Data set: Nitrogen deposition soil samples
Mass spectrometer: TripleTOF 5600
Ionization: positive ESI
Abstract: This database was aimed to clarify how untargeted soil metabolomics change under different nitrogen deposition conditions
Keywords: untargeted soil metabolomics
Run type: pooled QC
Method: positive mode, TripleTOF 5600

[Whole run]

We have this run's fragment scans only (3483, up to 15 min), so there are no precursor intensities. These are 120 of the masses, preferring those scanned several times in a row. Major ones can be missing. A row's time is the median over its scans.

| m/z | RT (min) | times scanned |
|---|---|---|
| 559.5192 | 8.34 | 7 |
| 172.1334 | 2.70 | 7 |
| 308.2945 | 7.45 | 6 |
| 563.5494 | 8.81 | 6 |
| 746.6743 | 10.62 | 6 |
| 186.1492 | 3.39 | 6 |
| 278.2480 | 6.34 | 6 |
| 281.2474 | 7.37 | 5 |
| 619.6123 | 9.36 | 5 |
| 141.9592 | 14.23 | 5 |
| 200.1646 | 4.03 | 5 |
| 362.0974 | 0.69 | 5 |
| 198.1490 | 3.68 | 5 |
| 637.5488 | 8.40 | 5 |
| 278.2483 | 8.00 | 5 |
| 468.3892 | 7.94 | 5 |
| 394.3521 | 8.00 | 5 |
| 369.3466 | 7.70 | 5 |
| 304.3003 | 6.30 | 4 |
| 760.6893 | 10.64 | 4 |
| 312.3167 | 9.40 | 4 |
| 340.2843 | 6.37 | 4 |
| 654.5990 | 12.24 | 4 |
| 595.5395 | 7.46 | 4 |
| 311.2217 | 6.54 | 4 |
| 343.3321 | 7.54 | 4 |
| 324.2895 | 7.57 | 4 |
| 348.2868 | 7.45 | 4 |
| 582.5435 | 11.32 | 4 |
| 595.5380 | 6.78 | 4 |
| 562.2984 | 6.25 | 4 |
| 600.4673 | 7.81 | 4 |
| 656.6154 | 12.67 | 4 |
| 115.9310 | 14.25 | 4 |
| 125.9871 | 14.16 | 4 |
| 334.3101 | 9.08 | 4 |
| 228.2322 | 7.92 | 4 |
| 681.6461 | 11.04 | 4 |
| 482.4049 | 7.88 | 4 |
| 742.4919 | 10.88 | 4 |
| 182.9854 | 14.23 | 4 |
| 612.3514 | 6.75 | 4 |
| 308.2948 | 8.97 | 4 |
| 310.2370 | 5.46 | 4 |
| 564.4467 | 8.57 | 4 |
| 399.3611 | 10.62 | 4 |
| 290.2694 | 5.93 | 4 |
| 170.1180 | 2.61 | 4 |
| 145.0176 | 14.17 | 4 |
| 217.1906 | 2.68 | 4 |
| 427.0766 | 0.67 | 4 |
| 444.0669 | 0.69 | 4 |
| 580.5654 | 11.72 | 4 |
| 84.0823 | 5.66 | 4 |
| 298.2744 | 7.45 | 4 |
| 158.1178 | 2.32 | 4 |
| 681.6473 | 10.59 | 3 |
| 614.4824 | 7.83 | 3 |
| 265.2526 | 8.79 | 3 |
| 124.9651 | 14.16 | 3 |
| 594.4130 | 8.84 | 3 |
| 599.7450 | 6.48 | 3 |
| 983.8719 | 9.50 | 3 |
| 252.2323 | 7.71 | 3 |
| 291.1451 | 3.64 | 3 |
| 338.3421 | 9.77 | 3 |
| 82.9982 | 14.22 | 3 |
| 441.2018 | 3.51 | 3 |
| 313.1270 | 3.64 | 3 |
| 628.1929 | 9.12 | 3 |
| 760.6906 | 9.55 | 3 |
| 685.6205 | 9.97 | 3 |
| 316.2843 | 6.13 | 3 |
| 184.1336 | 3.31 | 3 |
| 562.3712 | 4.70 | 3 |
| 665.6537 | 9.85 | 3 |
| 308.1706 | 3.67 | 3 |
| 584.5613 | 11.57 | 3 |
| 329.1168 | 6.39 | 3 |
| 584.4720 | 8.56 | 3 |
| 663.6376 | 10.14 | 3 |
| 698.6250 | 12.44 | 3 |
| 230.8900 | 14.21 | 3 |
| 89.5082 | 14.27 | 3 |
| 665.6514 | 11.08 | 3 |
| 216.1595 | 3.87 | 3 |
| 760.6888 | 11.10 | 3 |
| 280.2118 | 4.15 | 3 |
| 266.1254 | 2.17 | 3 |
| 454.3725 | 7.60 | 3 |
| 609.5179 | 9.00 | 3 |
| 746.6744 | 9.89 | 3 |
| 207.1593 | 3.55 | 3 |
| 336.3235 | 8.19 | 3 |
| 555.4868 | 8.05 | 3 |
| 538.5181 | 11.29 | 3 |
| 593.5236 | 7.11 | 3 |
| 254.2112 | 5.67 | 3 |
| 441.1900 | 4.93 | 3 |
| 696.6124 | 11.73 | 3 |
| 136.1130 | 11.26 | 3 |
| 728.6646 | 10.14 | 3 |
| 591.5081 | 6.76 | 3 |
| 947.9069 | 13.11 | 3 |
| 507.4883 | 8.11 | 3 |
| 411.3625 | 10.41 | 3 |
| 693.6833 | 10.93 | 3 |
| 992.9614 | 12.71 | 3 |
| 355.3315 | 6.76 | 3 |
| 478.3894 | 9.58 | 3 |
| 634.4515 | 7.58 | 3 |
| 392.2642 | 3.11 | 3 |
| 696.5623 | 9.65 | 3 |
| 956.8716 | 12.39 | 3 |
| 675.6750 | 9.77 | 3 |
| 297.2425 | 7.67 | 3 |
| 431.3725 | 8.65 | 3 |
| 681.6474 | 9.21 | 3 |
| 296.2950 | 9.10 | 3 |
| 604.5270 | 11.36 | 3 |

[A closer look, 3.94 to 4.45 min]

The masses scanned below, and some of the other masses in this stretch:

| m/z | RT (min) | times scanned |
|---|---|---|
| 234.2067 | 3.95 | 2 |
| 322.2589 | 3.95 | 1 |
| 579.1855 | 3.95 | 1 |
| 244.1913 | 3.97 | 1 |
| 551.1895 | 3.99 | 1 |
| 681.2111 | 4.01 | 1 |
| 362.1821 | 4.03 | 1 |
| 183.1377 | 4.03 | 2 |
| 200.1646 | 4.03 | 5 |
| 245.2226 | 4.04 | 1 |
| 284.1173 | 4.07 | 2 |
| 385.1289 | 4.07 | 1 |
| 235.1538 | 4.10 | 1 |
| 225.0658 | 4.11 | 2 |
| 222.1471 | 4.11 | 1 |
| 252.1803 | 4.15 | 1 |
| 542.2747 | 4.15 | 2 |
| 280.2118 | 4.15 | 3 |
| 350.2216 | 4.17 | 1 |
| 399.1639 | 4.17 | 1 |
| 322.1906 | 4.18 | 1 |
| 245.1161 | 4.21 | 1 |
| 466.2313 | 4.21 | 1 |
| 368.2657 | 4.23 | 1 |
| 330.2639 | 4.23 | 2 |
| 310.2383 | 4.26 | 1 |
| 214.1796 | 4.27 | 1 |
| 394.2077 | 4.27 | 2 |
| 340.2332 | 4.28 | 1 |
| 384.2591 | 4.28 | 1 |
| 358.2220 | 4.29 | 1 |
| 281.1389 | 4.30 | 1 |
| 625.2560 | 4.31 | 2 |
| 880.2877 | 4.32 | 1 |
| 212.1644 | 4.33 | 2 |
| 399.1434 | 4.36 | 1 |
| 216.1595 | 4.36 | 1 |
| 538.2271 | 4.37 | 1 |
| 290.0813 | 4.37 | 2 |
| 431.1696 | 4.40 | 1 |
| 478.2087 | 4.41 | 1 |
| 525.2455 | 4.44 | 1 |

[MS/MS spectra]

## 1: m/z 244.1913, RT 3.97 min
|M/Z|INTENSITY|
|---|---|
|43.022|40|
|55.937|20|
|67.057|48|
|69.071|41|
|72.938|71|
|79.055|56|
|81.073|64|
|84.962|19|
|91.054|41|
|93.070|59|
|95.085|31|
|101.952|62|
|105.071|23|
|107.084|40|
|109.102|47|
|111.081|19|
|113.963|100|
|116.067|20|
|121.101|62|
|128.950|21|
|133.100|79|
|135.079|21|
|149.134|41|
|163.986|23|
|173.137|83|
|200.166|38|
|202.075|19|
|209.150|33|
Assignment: Ion formula C13H26NO3+; adduct and structure open. A better scan would help confirm this. Much of the strong signal is not assigned to this ion.

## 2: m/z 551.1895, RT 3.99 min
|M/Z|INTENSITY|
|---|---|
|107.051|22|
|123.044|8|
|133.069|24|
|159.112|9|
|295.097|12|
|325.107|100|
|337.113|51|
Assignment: Candidate ion formulas, none certain: C22H35N2O12S+ 0.14.

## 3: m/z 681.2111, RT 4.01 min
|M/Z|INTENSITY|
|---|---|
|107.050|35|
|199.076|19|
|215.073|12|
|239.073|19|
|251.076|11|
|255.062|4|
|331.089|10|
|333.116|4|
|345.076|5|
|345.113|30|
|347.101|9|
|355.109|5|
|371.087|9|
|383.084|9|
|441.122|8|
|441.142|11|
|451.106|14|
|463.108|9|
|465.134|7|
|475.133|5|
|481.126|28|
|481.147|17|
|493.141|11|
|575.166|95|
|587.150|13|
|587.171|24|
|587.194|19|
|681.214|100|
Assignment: Ion C42H33O9+, likely [M+H]+ of C42H32O9; structure open. Estimated probability 0.96.
Annotated peaks: 107.050: C7H7O+ | 199.076: C13H11O2+ | 215.073: C13H11O3+ | 239.073: C15H11O3+ | 251.076: C9H15O8+ | 345.076: C21H13O5+ | 345.113: C22H17O4+ | 355.109: C27H15O+ | 441.122: C23H21O9+ | 451.106: C24H19O9+ | 463.108: C25H19O9+ | 465.134: C29H21O6+ | 475.133: C34H19O3+ | 481.126: C29H21O7+ | 493.141: C34H21O4+ | 575.166: C35H27O8+ | 587.150: C39H23O6+ | 587.171: C36H27O8+ | 587.194: C40H27O5+ | 681.214: C42H33O9+ (precursor)
Ranked candidates for C42H32O9 [M+H]+: Oc1ccc(C2Oc3cc(O)cc4c3C2c2cc(O)cc(O)c2C(c2ccc(O)cc2)C2c3cc(O)cc(O)c3C4C2c2ccc(O)cc2)cc1, p=0.07 | Canaliculatol, Oc1ccc(C2Oc3cc(O)cc4c3C2c2cc(O)cc(O)c2C(c2ccc(O)cc2)C2c3cc(O)cc(O)c3C(c3ccc(O)cc3)C42)cc1, p=0.07 | Miyabenol C, Oc1ccc(C=Cc2cc(O)cc3c2C(c2cc(O)cc4c2C(c2cc(O)cc(O)c2)C(c2ccc(O)cc2)O4)C(c2ccc(O)cc2)O3)cc1, p=0.06 | Vaticanol E, Oc1ccc(C2Oc3cc(O)c4c5c3C2c2cc(O)cc(O)c2C(c2ccc(O)cc2)C5C(c2ccc(O)cc2)C4c2cc(O)cc(O)c2)cc1, p=0.03 | something else, p=0.77

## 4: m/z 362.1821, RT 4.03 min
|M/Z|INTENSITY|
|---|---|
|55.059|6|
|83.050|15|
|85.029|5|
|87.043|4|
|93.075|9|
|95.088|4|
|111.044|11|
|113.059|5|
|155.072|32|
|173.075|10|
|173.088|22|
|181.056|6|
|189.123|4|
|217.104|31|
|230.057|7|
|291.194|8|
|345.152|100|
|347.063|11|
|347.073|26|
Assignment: Ion C16H28NO8+, likely [M+NH4]+ of C16H24O8; structure open. A better scan would help confirm this. Estimated probability 0.92.
Annotated peaks: 83.050: C5H7O+ | 85.029: C4H5O2+ | 87.043: C4H7O2+ | 95.088: C7H11+ | 111.044: C6H7O2+ | 113.059: C6H9O2+ | 155.072: C8H11O3+ | 345.152: C16H25O8+
Ranked candidates for C16H24O8 [M+NH4]+: 1,4,11,14-tetraoxacycloicosane-5,10,15,20-tetrone, O=C1CCCCC(=O)OCCOC(=O)CCCCC(=O)OCCO1, p=0.48 | 1,6,11,16-tetraoxacycloicosane-2,5,12,15-tetrone, O=C1CCC(=O)OCCCCOC(=O)CCC(=O)OCCCCO1, p=0.03 | something else, p=0.49

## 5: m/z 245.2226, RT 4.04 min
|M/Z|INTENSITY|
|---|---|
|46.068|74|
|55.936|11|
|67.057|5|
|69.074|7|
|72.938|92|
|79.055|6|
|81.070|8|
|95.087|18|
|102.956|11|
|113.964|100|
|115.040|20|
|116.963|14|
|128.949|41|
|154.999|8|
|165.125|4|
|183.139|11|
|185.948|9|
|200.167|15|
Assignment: Precursor loses C2H7N to 200.167. Fragments with one fitting formula: 95.087 C7H11+.

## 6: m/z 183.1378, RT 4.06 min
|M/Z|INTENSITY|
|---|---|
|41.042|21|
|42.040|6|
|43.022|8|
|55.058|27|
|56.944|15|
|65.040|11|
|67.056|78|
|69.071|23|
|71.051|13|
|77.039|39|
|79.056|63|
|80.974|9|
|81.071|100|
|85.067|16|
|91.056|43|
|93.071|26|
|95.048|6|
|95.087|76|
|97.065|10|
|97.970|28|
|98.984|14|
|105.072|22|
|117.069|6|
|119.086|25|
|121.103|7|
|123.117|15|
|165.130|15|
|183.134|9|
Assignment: Ion formula C11H19O2+; adduct and structure open. Estimated probability 1.00.
Annotated peaks: 65.040: C5H5+ | 67.056: C5H7+ | 69.071: C5H9+ | 71.051: C4H7O+ | 77.039: C6H5+ | 79.056: C6H7+ | 81.071: C6H9+ | 91.056: C7H7+ | 93.071: C7H9+ | 95.048: C6H7O+ | 95.087: C7H11+ | 97.065: C6H9O+ | 105.072: C8H9+ | 117.069: C9H9+ | 119.086: C9H11+ | 121.103: C9H13+ | 123.117: C9H15+

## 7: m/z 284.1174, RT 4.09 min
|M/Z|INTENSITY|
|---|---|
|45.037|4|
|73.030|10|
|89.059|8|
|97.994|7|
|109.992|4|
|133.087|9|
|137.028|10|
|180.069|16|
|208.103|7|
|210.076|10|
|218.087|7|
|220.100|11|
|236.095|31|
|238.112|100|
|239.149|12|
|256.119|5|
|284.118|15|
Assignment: Precursor loses CH2O2 to 238.112. Fragments with one fitting formula: 89.059 C4H9O2+, 73.030 C3H5O2+.

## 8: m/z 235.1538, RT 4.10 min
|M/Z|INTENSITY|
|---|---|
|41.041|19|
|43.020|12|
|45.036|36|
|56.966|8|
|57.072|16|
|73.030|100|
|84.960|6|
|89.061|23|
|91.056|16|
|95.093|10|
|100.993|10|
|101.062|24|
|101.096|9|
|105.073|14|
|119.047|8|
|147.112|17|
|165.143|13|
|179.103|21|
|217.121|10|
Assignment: Ion formula C11H23O5+; adduct and structure open. A better scan would help confirm this. Much of the strong signal is not assigned to this ion.

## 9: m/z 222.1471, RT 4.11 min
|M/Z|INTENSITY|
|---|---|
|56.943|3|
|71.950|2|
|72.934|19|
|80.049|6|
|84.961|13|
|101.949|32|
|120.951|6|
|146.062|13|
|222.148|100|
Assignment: Ion formula C11H21NNaO2+; adduct and structure open. This ion alone may not settle the call.

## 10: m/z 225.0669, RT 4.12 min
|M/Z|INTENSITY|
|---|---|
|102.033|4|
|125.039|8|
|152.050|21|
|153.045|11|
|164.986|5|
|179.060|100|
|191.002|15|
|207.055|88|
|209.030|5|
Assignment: C13H8N2O2, [M+H]+: phenazine-1-carboxylic acid or an isomer (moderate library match). O=C(O)c1cccc2nc3ccccc3nc12.
Annotated peaks: 102.033: C7H4N+ | 152.050: C11H6N+ | 179.060: C12H7N2+ | 207.055: C13H7N2O+

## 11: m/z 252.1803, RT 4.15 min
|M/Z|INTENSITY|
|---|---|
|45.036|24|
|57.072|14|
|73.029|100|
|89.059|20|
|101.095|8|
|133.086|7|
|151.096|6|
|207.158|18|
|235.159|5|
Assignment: Tentatively 2-[2-(2-butoxyethoxy)ethoxy]ethyl formate, CCCCOCCOCCOCCOC=O or a related isomer (C11H22O5, [M+NH4]+). Estimated probability 0.52.
Annotated peaks: 57.072: C4H9+ | 73.029: C3H5O2+ | 89.059: C4H9O2+ | 101.095: C6H13O+ | 133.086: C6H13O3+ | 151.096: C6H15O4+ | 207.158: C10H23O4+
Ranked candidates for C11H22O5 [M+NH4]+: 2-[2-(2-butoxyethoxy)ethoxy]ethyl formate, CCCCOCCOCCOCCOC=O, p=0.42 | something else, p=0.58

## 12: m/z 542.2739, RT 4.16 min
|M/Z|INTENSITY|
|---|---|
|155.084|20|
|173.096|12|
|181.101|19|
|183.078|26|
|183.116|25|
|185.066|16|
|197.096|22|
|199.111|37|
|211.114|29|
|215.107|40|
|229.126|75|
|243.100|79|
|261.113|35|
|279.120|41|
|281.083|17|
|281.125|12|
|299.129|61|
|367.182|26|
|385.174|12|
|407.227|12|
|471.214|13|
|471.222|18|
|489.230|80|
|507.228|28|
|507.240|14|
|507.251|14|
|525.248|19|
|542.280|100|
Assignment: Ion formula probably C30H40NO8+. A better scan would help confirm this. Estimated probability 0.80.
Annotated peaks: 173.096: C12H13O+ | 181.101: C14H13+ | 183.116: C14H15+ | 185.066: C5H13O7+ | 197.096: C14H13O+ | 199.111: C14H15O+ | 211.114: C15H15O+ | 215.107: C14H15O2+ | 243.100: C15H15O3+ | 261.113: C15H17O4+ | 281.083: C17H13O4+ | 299.129: C18H19O4+ | 471.214: C30H31O5+ | 471.222: C30H31O5+ | 489.230: C30H33O6+ | 507.240: C30H35O7+ | 525.248: C30H37O8+ | 542.280: C30H40NO8+ (precursor)

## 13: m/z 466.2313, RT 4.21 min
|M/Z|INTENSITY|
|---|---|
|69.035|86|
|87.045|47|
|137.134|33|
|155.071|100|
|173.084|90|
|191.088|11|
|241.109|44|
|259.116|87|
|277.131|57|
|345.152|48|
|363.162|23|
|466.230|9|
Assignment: Ion formula C20H36NO11+; adduct and structure open. Estimated probability 1.00.
Annotated peaks: 69.035: C4H5O+ | 87.045: C4H7O2+ | 137.134: C10H17+ | 155.071: C8H11O3+ | 191.088: C15H11+ | 241.109: C12H17O5+ | 259.116: C12H19O6+ | 277.131: C12H21O7+ | 345.152: C16H25O8+ | 363.162: C16H27O9+ | 466.230: C20H36NO11+ (precursor)

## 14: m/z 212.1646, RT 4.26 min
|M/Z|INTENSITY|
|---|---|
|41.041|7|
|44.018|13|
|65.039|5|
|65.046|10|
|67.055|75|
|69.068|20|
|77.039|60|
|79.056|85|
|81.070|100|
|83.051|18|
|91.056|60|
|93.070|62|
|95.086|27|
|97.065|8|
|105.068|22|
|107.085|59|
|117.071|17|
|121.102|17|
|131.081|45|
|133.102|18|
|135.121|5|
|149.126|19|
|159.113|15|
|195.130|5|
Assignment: Ion formula C12H22NO2+; adduct and structure open. Estimated probability 1.00.
Annotated peaks: 65.039: C5H5+ | 67.055: C5H7+ | 77.039: C6H5+ | 79.056: C6H7+ | 81.070: C6H9+ | 83.051: C5H7O+ | 91.056: C7H7+ | 93.070: C7H9+ | 95.086: C7H11+ | 97.065: C6H9O+ | 107.085: C8H11+ | 117.071: C9H9+ | 121.102: C9H13+ | 133.102: C10H13+

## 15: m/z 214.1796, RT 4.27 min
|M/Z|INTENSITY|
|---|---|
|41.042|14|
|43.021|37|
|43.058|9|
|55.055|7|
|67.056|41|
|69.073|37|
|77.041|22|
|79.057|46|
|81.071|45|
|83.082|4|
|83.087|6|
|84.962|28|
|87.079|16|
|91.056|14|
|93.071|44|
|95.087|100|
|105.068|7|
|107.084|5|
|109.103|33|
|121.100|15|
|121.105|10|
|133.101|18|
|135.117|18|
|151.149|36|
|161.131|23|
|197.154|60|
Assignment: Ion formula C12H24NO2+; adduct and structure open. Estimated probability 1.00.
Annotated peaks: 55.055: C4H7+ | 67.056: C5H7+ | 81.071: C6H9+ | 83.087: C6H11+ | 91.056: C7H7+ | 93.071: C7H9+ | 95.087: C7H11+ | 109.103: C8H13+ | 121.100: C9H13+ | 133.101: C10H13+ | 135.117: C10H15+ | 151.149: C11H19+ | 161.131: C12H17+ | 197.154: C12H21O2+

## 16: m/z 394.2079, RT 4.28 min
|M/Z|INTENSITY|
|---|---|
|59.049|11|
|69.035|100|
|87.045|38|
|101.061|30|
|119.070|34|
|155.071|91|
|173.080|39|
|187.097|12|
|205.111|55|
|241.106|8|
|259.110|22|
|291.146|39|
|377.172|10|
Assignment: Ion formula C17H32NO9+; adduct and structure open. Estimated probability 0.97. Class: Carboxylic acids and derivatives.
Annotated peaks: 59.049: C3H7O+ | 69.035: C4H5O+ | 87.045: C4H7O2+ | 101.061: C5H9O2+ | 119.070: C5H11O3+ | 155.071: C8H11O3+ | 173.080: C8H13O4+ | 187.097: C9H15O4+ | 291.146: C13H23O7+

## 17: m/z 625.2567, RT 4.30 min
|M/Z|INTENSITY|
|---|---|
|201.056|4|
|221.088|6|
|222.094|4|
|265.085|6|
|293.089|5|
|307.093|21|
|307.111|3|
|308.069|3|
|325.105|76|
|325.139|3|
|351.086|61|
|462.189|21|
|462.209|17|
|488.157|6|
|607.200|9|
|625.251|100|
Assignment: Level 3: C36H36N2O8 | [M+H]+ | Grossamide or its isomer or isomer | COc1cc(C2Oc3c(OC)cc(C=CC(=O)NCCc4ccc(O)cc4)cc3C2C(=O)NCCc2ccc(O)cc2)ccc1O.
Annotated peaks: 307.093: C14H15N2O6+ | 625.251: C36H37N2O8+ (precursor)

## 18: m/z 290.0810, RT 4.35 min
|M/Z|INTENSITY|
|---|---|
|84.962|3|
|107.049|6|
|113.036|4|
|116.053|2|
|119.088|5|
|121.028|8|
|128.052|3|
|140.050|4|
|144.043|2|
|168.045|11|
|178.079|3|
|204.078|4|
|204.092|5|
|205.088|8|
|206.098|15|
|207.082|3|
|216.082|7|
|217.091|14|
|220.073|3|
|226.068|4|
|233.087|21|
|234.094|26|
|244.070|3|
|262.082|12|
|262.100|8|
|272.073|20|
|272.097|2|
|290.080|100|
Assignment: Ion C18H12NO3+, likely [M+H]+ of C18H11NO3; structure open. Estimated probability 0.93.
Annotated peaks: 121.028: C7H5O2+ | 140.050: C10H6N+ | 144.043: C9H6NO+ | 168.045: C11H6NO+ | 206.098: C15H12N+ | 207.082: C15H11O+ | 216.082: C16H10N+ | 234.094: C16H12NO+ | 272.073: C18H10NO2+ | 290.080: C18H12NO3+ (precursor)
Ranked candidates for C18H11NO3 [M+H]+: O=C1C(=O)c2c([nH]c3ccccc23)C1=Cc1ccc(O)cc1, p=0.21 | 6-hydroxy-4-(1H-indol-3-yl)naphthalene-1,2-dione, O=C1C=C(c2c[nH]c3ccccc23)c2cc(O)ccc2C1=O, p=0.03 | something else, p=0.76

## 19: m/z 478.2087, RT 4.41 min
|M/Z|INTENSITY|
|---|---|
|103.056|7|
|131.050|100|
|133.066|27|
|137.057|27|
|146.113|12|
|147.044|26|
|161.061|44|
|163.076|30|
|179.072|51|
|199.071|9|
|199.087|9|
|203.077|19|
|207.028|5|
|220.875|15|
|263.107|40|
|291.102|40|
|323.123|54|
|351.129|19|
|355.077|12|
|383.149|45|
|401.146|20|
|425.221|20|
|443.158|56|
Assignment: Ion formula C24H32NO9+; adduct and structure open. Estimated probability 0.99.
Annotated peaks: 103.056: C8H7+ | 131.050: C9H7O+ | 133.066: C9H9O+ | 147.044: C9H7O2+ | 161.061: C10H9O2+ | 163.076: C10H11O2+ | 179.072: C10H11O3+ | 207.028: C10H7O5+ | 383.149: C22H23O6+

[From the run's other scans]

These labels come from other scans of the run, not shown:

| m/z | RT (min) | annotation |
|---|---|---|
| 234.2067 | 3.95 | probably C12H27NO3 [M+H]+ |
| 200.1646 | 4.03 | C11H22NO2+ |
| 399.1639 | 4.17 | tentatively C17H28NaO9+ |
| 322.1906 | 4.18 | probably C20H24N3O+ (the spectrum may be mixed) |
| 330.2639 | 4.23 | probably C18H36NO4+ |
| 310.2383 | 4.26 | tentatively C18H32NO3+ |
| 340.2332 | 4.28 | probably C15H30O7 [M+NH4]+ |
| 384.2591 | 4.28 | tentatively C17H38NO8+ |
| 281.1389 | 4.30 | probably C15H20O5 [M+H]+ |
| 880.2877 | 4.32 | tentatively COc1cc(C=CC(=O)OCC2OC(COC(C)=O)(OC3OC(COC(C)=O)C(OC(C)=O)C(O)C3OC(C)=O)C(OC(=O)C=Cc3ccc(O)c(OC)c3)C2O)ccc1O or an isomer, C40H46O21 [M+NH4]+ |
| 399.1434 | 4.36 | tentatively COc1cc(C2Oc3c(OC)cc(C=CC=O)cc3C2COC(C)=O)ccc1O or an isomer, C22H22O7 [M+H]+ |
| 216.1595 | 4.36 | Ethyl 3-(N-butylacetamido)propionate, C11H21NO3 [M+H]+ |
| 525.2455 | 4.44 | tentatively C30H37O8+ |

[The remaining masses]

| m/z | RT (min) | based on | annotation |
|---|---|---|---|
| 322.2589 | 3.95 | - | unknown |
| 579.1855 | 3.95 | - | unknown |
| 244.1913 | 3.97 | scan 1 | probably C13H26NO3+ (the spectrum may be mixed) |
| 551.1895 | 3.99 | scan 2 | unknown |
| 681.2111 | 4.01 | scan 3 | probably C42H32O9 [M+H]+ |
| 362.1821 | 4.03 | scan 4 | probably C16H24O8 [M+NH4]+ |
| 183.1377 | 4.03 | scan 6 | C11H19O2+ |
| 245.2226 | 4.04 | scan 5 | unknown |
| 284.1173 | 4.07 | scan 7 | unknown |
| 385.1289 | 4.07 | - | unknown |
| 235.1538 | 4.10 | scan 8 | probably C11H23O5+ (the spectrum may be mixed) |
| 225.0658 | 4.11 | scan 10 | tentatively phenazine-1-carboxylic acid or an isomer, C13H8N2O2 [M+H]+ |
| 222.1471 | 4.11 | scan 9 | probably C11H21NNaO2+ |
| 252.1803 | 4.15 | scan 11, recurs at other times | tentatively 2-[2-(2-butoxyethoxy)ethoxy]ethyl formate or an isomer, C11H22O5 [M+NH4]+, usually a lab contaminant (perhaps background, or a peak's tail) |
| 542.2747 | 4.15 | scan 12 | tentatively C30H40NO8+ |
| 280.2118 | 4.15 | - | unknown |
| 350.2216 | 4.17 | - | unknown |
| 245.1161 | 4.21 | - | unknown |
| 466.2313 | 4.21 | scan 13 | C20H36NO11+ |
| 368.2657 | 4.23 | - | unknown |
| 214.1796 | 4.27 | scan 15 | C12H24NO2+ |
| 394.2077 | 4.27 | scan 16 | C17H32NO9+ |
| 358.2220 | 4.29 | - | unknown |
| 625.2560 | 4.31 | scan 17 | tentatively Grossamide or its isomer, C36H36N2O8 [M+H]+ |
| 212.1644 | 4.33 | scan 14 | C12H22NO2+ |
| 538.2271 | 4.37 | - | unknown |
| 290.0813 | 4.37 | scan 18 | probably C18H11NO3 [M+H]+ |
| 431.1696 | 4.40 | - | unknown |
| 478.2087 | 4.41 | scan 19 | C24H32NO9+ |